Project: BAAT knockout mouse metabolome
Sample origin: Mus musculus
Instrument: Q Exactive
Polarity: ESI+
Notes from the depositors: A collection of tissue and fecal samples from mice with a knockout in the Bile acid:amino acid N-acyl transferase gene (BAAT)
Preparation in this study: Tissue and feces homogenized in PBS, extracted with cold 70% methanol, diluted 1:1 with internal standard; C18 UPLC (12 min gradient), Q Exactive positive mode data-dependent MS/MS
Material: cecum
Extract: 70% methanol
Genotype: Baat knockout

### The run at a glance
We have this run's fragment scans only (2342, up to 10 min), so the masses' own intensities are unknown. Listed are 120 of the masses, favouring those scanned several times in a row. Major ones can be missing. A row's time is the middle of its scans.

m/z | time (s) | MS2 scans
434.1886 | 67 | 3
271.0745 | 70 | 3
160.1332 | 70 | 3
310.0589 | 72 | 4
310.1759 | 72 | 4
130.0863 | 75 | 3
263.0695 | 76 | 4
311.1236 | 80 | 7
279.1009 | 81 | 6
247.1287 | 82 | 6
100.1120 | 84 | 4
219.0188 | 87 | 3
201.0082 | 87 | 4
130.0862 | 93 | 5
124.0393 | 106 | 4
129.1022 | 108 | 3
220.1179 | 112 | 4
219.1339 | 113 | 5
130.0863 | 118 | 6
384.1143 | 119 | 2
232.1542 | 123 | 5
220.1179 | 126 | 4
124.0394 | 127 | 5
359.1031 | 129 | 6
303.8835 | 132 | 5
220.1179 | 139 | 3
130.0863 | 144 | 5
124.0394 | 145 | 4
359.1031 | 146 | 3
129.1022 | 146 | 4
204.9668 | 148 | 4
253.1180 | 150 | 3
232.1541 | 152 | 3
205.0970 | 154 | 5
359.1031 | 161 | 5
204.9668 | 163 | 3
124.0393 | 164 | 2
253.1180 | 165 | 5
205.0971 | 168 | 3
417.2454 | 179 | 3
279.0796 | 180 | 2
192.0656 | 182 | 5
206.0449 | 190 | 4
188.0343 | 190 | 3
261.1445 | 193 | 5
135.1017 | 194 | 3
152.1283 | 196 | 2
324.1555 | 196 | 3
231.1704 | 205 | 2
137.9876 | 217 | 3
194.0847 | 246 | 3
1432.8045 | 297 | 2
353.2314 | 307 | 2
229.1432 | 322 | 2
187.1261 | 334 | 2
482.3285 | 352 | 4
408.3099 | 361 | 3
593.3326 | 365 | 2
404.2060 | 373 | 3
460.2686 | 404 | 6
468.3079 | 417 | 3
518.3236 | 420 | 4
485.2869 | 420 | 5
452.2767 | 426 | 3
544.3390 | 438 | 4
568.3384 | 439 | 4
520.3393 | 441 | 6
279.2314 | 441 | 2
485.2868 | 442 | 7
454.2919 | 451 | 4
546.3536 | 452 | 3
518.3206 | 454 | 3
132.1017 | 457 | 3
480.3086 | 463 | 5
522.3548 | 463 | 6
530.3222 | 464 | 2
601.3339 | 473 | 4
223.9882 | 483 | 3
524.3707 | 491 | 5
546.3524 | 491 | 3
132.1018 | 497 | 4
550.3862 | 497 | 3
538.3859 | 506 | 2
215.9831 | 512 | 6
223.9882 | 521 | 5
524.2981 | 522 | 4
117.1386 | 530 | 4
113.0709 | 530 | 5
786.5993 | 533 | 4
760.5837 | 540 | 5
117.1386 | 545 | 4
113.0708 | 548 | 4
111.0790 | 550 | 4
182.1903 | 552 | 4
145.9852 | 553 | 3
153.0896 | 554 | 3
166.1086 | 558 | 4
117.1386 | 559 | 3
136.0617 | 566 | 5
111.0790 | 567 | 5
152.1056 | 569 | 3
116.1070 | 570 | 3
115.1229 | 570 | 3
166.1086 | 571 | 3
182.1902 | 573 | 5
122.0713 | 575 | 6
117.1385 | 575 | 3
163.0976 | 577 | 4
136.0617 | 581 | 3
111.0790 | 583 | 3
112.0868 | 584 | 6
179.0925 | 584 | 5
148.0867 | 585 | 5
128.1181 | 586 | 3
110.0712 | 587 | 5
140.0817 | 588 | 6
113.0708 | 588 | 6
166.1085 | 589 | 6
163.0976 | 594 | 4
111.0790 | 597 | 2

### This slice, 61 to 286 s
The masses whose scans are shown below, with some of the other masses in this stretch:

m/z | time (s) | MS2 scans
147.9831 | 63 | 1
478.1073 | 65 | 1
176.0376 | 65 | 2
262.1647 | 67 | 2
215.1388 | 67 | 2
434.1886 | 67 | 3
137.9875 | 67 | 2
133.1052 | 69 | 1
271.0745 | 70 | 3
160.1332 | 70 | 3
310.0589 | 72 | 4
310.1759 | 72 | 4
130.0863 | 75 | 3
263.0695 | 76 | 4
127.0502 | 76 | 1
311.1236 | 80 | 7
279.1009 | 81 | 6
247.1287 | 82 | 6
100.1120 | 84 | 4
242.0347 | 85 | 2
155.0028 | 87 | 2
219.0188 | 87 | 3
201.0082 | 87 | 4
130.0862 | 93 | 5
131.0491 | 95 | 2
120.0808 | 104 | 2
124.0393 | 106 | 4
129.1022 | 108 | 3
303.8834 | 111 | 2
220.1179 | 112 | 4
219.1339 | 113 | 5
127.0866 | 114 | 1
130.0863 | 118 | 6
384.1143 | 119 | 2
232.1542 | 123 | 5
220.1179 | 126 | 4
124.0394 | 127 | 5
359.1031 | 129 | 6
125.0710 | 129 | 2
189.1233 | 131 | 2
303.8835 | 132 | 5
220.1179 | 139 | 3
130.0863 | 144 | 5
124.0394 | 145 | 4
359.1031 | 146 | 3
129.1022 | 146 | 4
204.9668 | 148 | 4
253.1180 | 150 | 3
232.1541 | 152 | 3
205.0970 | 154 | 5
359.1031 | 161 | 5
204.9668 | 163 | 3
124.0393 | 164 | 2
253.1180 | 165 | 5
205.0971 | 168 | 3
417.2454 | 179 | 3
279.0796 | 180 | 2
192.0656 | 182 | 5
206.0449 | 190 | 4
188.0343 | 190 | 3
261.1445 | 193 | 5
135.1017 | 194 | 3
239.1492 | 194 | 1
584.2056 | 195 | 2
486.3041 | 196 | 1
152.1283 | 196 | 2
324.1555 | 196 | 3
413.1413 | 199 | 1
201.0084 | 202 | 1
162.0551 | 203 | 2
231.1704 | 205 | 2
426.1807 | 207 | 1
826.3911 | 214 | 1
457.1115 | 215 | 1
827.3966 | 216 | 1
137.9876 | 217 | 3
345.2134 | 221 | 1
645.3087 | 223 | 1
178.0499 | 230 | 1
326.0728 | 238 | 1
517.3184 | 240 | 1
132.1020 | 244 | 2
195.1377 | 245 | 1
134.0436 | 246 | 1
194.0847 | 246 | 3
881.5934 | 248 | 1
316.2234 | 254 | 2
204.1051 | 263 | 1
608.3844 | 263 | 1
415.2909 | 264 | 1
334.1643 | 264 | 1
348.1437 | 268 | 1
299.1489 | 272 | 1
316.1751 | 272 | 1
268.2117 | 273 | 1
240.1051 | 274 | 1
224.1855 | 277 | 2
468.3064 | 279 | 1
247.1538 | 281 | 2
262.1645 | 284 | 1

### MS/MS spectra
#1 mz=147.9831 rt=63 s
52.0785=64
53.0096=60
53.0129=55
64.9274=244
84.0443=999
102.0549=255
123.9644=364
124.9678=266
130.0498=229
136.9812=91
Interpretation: Likely inorganic or metal-containing ion. A better scan would help confirm this.

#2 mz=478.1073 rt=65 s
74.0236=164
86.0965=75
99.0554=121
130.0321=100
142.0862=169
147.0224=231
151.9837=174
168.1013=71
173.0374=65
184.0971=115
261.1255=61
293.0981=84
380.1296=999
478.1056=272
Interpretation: Precursor loses H3PO4 to 380.1296. Small ions: 142.0862 C7H12NO2+, 99.0554 C4H7N2O+, 86.0965 C5H12N+, 74.0236 C2H4NO2+.

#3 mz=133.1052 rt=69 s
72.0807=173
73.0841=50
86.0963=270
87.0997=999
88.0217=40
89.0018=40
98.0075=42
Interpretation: Ion formula C6H14NO2+; adduct and structure open. The selected precursor is its M+1 isotope peak.

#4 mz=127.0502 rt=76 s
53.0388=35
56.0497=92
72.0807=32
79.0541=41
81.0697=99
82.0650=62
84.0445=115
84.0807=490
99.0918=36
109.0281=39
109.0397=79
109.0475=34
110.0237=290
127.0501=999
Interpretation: Ion formula C5H7N2O2+; adduct and structure open.

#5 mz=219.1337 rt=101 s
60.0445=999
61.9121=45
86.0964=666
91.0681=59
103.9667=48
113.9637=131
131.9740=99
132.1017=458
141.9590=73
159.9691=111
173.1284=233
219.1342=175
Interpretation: Peaks explained: 173.1284 C8H17N2O2+, 132.1017 C6H14NO2+, 86.0964 C5H12N+, 60.0445 C2H6NO+. Likely Serylleucine, CC(C)CC(NC(=O)C(N)CO)C(=O)O or a close isomer (C9H18N2O4, [M+H]+). Class: Carboxylic acids and derivatives.
Candidates for C9H18N2O4 [M+H]+, with the chance of each: Serylleucine, CC(C)CC(NC(=O)C(N)CO)C(=O)O, p=0.48; Ser-Ile, CCC(C)C(NC(=O)C(N)CO)C(=O)O, p=0.09; other, p=0.43

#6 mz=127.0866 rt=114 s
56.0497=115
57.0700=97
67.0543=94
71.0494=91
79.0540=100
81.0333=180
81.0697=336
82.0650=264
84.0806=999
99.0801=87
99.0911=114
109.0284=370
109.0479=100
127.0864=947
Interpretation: Peaks explained: 84.0806 C5H10N+, 82.0650 C5H8N+. C6H11N2O+; most likely C6H10N2O as [M+H]+. No structure assigned.
Candidates for C6H10N2O [M+H]+, with the chance of each: C=CC1NC(=O)NC1C (in silico), p=0.11; 5,6-dimethyl-3,4-dihydro-1H-pyrimidin-2-one, CC1=C(C)NC(=O)NC1, p=0.07; 4-ethyl-5,6-dihydro-1H-pyrimidin-2-one, CCC1=NC(=O)NCC1, p=0.05; 3,3a,4,5,6,6a-hexahydro-1H-cyclopenta[d]imidazol-2-one, O=C1NC2CCCC2N1, p=0.05; other, p=0.72

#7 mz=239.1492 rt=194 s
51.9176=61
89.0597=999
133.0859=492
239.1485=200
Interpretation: Likely pentaethylene glycol, OCCOCCOCCOCCOCCO (C10H22O6, [M+H]+). Class: Organooxygen compounds. A better scan would help confirm this.
Candidates for C10H22O6 [M+H]+, with the chance of each: pentaethylene glycol, OCCOCCOCCOCCOCCO, p=0.79; other, p=0.21

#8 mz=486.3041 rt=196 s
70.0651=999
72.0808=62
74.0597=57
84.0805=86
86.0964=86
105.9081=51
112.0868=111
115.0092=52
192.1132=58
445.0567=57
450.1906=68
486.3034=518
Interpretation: C21H40N7O6+; most likely C21H39N7O6 as [M+H]+. No structure assigned. A better scan would help confirm this.
Candidates for C21H39N7O6 [M+H]+, with the chance of each: CCC(C)C(NC(=O)C(NC(=O)C1CCCN1C(=O)C(N)CCCNC(=N)N)C(C)O)C(=O)O (in silico), p=0.07; CC(C)CC(NC(=O)C(NC(=O)C1CCCN1C(=O)C(N)CCCNC(=N)N)C(C)O)C(=O)O (in silico), p=0.05; other, p=0.88

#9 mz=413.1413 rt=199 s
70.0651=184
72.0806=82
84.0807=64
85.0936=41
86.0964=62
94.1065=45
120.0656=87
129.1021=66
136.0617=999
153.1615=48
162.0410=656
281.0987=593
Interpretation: Assigned product ions: 162.0410 C6H4N5O+, 136.0617 C5H6N5+, 120.0656 C4H10NO3+, 70.0651 C4H8N+. Likely N6-Threonylcarbamoyladenosine, CC(O)C(NC(=O)Nc1ncnc2c1ncn2C1OC(CO)C(O)C1O)C(=O)O (C15H20N6O8, [M+H]+). Class: Purine nucleosides.
Candidates for C15H20N6O8 [M+H]+, with the chance of each: N6-Threonylcarbamoyladenosine, CC(O)C(NC(=O)Nc1ncnc2c1ncn2C1OC(CO)C(O)C1O)C(=O)O, p=0.74; other, p=0.26

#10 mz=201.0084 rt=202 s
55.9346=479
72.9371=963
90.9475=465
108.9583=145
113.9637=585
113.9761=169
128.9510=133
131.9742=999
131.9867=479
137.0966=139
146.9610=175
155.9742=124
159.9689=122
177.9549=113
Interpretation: Likely inorganic or metal-containing ion.

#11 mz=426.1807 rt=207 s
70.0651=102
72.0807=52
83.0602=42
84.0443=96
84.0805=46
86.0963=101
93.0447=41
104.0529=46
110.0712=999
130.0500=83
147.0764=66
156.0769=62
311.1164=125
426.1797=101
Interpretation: C18H28N5O5S+; most likely C18H27N5O5S as [M+H]+. No structure assigned. Class: Carboxylic acids and derivatives. A better scan would help confirm this.
Candidates for C18H27N5O5S [M+H]+, with the chance of each: CSCCC(NC(C)=O)C(=O)NC(Cc1cnc[nH]1)C(=O)N1CCCC1C(=O)O (in silico), p=0.18; other, p=0.82

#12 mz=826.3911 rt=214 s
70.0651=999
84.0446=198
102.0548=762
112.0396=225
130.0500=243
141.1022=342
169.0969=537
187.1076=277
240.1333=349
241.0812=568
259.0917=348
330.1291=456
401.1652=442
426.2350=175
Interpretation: Fragment formulas: 330.1291 C13H20N3O7+, 241.0812 C10H13N2O5+, 240.1333 C11H18N3O3+, 169.0969 C8H13N2O2+, 102.0548 C4H8NO2+, 70.0651 C4H8N+. C35H56N9O14+; most likely C35H55N9O14 as [M+H]+. No structure assigned.
Candidates for C35H55N9O14 [M+H]+, with the chance of each: CC(=O)NC(CO)C(=O)NC(CCC(=O)O)C(=O)NC(C)C(=O)NC(C)C(=O)N1CCCC1C(=O)NC(C)C(=O)NC(C)C(=O)N1CCCC1C(=O)NC(C)C(=O)O (in silico), p=0.21; other, p=0.79

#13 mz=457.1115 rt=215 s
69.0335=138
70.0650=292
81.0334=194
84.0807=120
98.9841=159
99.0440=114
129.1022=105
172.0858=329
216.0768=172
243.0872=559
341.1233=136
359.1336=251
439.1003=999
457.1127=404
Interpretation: Peaks explained: 439.1003 C17H20N4O8P+, 359.1336 C17H19N4O5+, 243.0872 C12H11N4O2+, 172.0858 C10H10N3+, 81.0334 C5H5O+, 70.0650 C4H8N+. Likely flavin mononucleotide, Cc1cc2nc3c(O)nc(=O)nc-3n(CC(O)C(O)C(O)COP(=O)(O)O)c2cc1C (C17H21N4O9P, [M+H]+). Class: Pteridines and derivatives.
Candidates for C17H21N4O9P [M+H]+, with the chance of each: flavin mononucleotide, Cc1cc2nc3c(O)nc(=O)nc-3n(CC(O)C(O)C(O)COP(=O)(O)O)c2cc1C, p=0.88; Cc1cc2nc3c(=O)[nH]c(=O)nc-3n(CC(O)C(OP(=O)(O)O)C(O)CO)c2cc1C, p=0.04; other, p=0.08

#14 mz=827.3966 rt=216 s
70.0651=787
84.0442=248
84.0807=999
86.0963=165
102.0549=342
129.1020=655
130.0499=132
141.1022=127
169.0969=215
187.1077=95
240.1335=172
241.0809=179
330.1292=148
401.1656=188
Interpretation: C35H56N9O14+; most likely C35H55N9O14 as [M+H]+. No structure assigned. The selected precursor is its M+1 isotope peak.

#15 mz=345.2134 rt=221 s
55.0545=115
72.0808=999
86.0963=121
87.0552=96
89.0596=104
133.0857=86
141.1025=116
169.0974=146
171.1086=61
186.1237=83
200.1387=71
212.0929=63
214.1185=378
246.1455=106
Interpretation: C15H29N4O5+; most likely C15H28N4O5 as [M+H]+. No structure assigned. A better scan would help confirm this.
Candidates for C15H28N4O5 [M+H]+, with the chance of each: Val-Asn-Ile, CCC(C)C(NC(=O)C(CC(N)=O)NC(=O)C(N)C(C)C)C(=O)O, p=0.14; Val-Asn-Leu, CC(C)CC(NC(=O)C(CC(N)=O)NC(=O)C(N)C(C)C)C(=O)O, p=0.12; other, p=0.74

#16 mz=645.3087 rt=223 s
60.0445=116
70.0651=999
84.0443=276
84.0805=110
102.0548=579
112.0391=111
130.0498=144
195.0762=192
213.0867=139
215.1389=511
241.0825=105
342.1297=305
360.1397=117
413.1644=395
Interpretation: Assigned ions: 102.0548 C4H8NO2+, 70.0651 C4H8N+. C27H45N6O12+; most likely C27H44N6O12 as [M+H]+. No structure assigned. Class: Polypeptides.

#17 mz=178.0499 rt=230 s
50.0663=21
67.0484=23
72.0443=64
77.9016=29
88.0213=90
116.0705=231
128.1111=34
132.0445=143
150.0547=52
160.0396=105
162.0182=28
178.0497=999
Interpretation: Fragment formulas: 160.0396 C9H6NO2+, 150.0547 C8H8NO2+, 132.0445 C8H6NO+. C9H8NO3+; most likely C9H7NO3 as [M+H]+. No structure assigned.

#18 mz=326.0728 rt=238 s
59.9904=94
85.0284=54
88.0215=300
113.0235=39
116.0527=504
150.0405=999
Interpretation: Assigned ions: 116.0527 C5H10NS+, 88.0215 C3H6NS+, 85.0284 C4H5O2+, 59.9904 CH2NS+. Likely CCN(CC)C(=S)SC1OC(C(=O)O)C(O)C(O)C1O (C11H19NO6S2, [M+H]+).
Candidates for C11H19NO6S2 [M+H]+, with the chance of each: CCN(CC)C(=S)SC1OC(C(=O)O)C(O)C(O)C1O, p=0.78; other, p=0.22

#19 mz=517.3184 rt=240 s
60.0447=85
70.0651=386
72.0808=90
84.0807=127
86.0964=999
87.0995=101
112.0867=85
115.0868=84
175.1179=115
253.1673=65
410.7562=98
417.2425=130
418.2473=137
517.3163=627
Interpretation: Ion formula probably C22H42N7O7+. The selected precursor is its M+1 isotope peak.

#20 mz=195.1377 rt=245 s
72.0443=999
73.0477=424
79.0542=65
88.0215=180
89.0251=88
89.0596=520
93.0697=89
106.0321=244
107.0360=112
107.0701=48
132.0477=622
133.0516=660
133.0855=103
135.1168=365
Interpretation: Peaks explained: 135.1168 C10H15+, 93.0697 C7H9+, 79.0542 C6H7+. Ion formula C12H19O2+; adduct and structure open. Possibly formed in the source. Much of the strong signal is not assigned to this ion.

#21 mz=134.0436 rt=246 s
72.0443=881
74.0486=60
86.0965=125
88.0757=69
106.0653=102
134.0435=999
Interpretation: Small ions: 72.0443 C3H6NO+.

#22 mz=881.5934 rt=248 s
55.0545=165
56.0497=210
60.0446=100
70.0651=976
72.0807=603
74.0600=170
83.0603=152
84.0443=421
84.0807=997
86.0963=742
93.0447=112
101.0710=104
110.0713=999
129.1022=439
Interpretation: Small ions: 110.0713 C5H8N3+, 86.0963 C5H12N+, 84.0807 C5H10N+, 72.0807 C4H10N+, 70.0651 C4H8N+. Often a marker: 110.0713 (histidine immonium), 86.0963 (leucine or isoleucine immonium), 84.0807 (lysine or pipecolate immonium); isomers are possible.

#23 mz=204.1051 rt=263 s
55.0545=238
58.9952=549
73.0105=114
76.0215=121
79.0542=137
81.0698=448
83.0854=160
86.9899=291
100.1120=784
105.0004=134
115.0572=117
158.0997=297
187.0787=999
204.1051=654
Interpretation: C9H18NO2S+; most likely C9H17NO2S as [M+H]+. No structure assigned.
Candidates for C9H17NO2S [M+H]+, with the chance of each: 2-pentyl-1,3-thiazolidine-4-carboxylic acid, CCCCCC1NC(C(=O)O)CS1, p=0.27; 2-pentan-2-yl-1,3-thiazolidine-4-carboxylic acid, CCCC(C)C1NC(C(=O)O)CS1, p=0.12; CC(C)CCC1NC(C(=O)O)CS1 (in silico), p=0.04; CCC(C)CC1NC(C(=O)O)CS1 (in silico), p=0.03; other, p=0.54

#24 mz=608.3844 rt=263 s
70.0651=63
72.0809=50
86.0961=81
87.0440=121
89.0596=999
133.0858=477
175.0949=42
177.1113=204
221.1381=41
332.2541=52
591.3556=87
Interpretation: Ion formula C26H58NO14+; adduct and structure open. Class: Organooxygen compounds.

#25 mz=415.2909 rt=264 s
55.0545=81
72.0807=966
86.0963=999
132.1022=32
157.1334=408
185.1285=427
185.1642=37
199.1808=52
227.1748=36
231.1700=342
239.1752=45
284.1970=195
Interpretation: C20H39N4O5+; most likely C20H38N4O5 as [M+H]+. No structure assigned. Class: Polypeptides.
Candidates for C20H38N4O5 [M+H]+, with the chance of each: CCC(C)C(NC(=O)C(NC(=O)C(NC(=O)C(C)N)C(C)CC)C(C)C)C(=O)O (in silico), p=0.07; CCC(C)C(NC(=O)C(C)N)C(=O)NC(C(=O)NC(CC(C)C)C(=O)O)C(C)C (in silico), p=0.03; other, p=0.90

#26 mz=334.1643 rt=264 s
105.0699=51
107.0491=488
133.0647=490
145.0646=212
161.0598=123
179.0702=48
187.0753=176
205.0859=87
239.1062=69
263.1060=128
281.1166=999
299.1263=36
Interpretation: Assigned ions: 281.1166 C18H17O3+, 133.0647 C9H9O+. C18H24NO5+; most likely C18H20O5 as [M+NH4]+. No structure assigned.

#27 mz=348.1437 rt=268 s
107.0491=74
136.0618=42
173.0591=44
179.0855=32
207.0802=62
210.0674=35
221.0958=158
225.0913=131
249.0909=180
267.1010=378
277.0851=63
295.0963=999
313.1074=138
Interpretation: Ion formula C18H22NO6+; adduct and structure open.

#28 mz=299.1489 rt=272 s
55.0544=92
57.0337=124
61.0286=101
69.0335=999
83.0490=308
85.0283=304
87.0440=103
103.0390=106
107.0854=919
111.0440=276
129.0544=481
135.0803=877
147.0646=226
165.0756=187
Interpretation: Fragments: 135.0803 C9H11O+, 129.0544 C6H9O3+, 107.0854 C8H11+, 85.0283 C4H5O2+, 83.0490 C5H7O+, 69.0335 C4H5O+. C15H23O6+; most likely C15H22O6 as [M+H]+. No structure assigned.
Candidates for C15H22O6 [M+H]+, with the chance of each: Cc1ccc(C2OCC(O)C(C(O)C(O)CO)O2)cc1C, p=0.14; Cc1ccc(C2OC(CO)C(O)C(C(O)CO)O2)cc1C, p=0.11; Cc1ccc(C2OCC(O)C(C(O)C(O)CO)O2)c(C)c1, p=0.05; other, p=0.70

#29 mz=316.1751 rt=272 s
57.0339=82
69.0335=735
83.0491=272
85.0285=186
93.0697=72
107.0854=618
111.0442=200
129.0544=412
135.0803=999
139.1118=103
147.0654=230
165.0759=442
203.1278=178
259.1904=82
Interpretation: Elutes with scan 28, and together they fit one molecule, C15H22O6, as [M+H]+ there and [M+NH4]+ here. The ion is then C15H26NO6+.

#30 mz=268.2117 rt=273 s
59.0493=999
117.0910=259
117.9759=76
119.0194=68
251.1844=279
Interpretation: Fragment formulas: 251.1844 C12H27O5+, 117.0910 C6H13O2+, 59.0493 C3H7O+. C12H30NO5+; most likely C12H26O5 as [M+NH4]+. No structure assigned. Class: Organooxygen compounds.
Candidates for C12H26O5 [M+NH4]+, with the chance of each: 3-[3-[3-(3-hydroxypropoxy)propoxy]propoxy]propan-1-ol, OCCCOCCCOCCCOCCCO, p=0.48; Tetrapropylene glycol, CC(O)COC(C)COC(C)COC(C)CO, p=0.23; other, p=0.29

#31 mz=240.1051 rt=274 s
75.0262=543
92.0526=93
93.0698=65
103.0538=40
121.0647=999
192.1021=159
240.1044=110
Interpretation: C12H18NO2S+; most likely C12H17NO2S as [M+H]+. No structure assigned.
Candidates for C12H17NO2S [M+H]+, with the chance of each: CSCCNC(=O)C(C)c1ccc(O)cc1 (in silico), p=0.14; other, p=0.86

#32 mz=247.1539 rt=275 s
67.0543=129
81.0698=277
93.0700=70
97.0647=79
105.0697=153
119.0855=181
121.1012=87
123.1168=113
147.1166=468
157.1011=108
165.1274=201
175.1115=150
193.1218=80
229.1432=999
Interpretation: C12H23O5+; most likely C12H22O5 as [M+H]+. No structure assigned.

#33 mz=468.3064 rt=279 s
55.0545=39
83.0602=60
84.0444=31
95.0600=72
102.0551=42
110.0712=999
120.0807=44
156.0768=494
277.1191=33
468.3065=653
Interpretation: C24H42N3O6+; most likely C24H41N3O6 as [M+H]+. No structure assigned. Class: Carboxylic acids and derivatives.

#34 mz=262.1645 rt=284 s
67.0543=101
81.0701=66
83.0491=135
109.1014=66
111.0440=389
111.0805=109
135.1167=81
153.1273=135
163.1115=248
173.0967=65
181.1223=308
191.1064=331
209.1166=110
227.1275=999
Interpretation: Assigned product ions: 227.1275 C12H19O4+, 191.1064 C12H15O2+, 181.1223 C11H17O2+, 111.0440 C6H7O2+. C12H24NO5+; most likely C12H20O5 as [M+NH4]+. No structure assigned.

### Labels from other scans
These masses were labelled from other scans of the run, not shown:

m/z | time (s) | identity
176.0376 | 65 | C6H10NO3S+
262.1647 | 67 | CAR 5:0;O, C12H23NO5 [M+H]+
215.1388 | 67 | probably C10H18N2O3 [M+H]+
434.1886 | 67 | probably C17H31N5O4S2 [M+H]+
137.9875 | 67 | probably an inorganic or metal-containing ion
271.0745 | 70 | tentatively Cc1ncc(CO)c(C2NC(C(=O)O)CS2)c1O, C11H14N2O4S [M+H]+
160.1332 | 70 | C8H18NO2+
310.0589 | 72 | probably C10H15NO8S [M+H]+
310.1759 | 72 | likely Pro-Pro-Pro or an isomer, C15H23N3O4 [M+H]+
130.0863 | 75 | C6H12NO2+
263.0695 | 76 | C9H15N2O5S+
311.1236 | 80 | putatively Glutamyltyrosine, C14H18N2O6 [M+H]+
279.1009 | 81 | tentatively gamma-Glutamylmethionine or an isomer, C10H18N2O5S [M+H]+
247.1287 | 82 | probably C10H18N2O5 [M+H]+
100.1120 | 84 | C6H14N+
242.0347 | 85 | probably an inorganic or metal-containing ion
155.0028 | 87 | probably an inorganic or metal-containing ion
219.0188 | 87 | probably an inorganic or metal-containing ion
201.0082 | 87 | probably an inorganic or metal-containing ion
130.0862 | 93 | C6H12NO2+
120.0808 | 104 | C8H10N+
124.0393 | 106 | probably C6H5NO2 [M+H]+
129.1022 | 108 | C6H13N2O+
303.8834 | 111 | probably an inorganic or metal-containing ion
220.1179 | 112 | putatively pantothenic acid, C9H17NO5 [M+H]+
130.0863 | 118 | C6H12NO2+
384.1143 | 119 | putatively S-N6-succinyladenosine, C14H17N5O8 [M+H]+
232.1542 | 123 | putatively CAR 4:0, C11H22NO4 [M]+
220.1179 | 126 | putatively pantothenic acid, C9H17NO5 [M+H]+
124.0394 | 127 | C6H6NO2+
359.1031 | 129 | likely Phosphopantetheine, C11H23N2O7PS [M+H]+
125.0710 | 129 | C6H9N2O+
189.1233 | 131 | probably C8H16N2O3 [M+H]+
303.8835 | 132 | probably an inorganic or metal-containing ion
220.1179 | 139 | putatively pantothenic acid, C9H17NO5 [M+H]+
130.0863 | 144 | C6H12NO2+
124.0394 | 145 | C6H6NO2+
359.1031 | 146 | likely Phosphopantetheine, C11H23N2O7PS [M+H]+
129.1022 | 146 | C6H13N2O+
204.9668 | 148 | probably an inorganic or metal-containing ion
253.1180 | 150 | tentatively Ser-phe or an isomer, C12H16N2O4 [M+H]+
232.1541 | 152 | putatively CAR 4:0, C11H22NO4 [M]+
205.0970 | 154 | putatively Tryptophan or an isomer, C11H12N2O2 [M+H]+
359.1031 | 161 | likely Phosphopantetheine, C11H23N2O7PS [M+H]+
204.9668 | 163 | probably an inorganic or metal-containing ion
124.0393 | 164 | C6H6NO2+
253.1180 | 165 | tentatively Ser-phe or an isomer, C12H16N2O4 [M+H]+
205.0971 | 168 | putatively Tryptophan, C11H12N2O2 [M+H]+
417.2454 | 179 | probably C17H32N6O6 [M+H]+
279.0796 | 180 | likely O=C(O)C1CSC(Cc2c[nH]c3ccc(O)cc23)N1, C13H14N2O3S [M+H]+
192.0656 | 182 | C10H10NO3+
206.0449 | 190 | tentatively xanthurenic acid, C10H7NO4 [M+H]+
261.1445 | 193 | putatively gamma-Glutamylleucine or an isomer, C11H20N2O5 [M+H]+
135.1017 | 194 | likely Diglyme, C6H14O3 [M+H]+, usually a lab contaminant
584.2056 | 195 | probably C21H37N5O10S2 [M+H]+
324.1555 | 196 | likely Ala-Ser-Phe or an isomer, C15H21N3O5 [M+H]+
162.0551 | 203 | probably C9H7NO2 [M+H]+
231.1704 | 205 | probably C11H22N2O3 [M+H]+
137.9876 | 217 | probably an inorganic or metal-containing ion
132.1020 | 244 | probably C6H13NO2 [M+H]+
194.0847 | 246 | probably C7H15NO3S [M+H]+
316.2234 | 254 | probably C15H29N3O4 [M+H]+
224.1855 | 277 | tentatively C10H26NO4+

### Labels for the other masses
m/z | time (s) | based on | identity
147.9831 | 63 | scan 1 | probably an inorganic or metal-containing ion
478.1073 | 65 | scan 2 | unknown
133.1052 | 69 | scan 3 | perhaps an isotope peak of C6H14NO2+
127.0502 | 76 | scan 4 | probably C5H7N2O2+
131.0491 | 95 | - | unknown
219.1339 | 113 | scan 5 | likely Serylleucine or an isomer, C9H18N2O4 [M+H]+
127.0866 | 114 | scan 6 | probably C6H10N2O [M+H]+
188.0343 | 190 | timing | probably [M+H-H2O]+ of the molecule that gives 206.0449 (tentatively xanthurenic acid)
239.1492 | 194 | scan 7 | likely pentaethylene glycol, C10H22O6 [M+H]+, usually a lab contaminant
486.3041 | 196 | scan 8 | probably C21H39N7O6 [M+H]+
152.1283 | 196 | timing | probably [M+NH4]+ of the molecule that gives 135.1017 (likely Diglyme), usually a lab contaminant
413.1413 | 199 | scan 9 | likely N6-Threonylcarbamoyladenosine, C15H20N6O8 [M+H]+
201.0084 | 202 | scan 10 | probably an inorganic or metal-containing ion
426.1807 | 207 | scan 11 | probably C18H27N5O5S [M+H]+
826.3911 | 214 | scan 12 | probably C35H55N9O14 [M+H]+
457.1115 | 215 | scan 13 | likely flavin mononucleotide, C17H21N4O9P [M+H]+
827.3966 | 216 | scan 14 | perhaps an isotope peak of C35H56N9O14+
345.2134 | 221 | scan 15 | probably C15H28N4O5 [M+H]+
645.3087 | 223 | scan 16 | probably C27H44N6O12 [M+H]+
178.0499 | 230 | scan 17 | probably C9H7NO3 [M+H]+
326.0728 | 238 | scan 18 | likely CCN(CC)C(=S)SC1OC(C(=O)O)C(O)C(O)C1O, C11H19NO6S2 [M+H]+
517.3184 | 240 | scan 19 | perhaps an isotope peak of C22H42N7O7+
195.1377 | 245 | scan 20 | probably C12H19O2+ (the spectrum may be mixed)
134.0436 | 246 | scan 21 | unknown
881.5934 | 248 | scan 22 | unknown
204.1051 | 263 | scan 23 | probably C9H17NO2S [M+H]+
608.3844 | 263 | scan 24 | C26H58NO14+
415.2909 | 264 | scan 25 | probably C20H38N4O5 [M+H]+
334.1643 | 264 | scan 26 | probably C18H20O5 [M+NH4]+
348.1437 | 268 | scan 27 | C18H22NO6+
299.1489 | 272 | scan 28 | probably C15H22O6 [M+H]+
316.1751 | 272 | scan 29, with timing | probably [M+NH4]+ of the molecule that gives 299.1489 (C15H22O6)
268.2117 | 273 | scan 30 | probably C12H26O5 [M+NH4]+
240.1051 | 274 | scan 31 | probably C12H17NO2S [M+H]+
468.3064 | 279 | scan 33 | probably C24H41N3O6 [M+H]+
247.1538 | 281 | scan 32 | probably C12H22O5 [M+H]+
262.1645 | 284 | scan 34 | probably C12H20O5 [M+NH4]+

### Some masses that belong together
- At 190 s, 2 masses probably come from one molecule, tentatively xanthurenic acid (C10H7NO4): 206.0449 [M+H]+ and 188.0343 [M+H-H2O]+.
- At 194 s, 2 masses probably come from one molecule, likely Diglyme (C6H14O3), usually a lab contaminant: 135.1017 [M+H]+ and 152.1283 [M+NH4]+.
- At 272 s, 2 masses probably come from one molecule, C15H22O6: 299.1489 [M+H]+ and 316.1751 [M+NH4]+.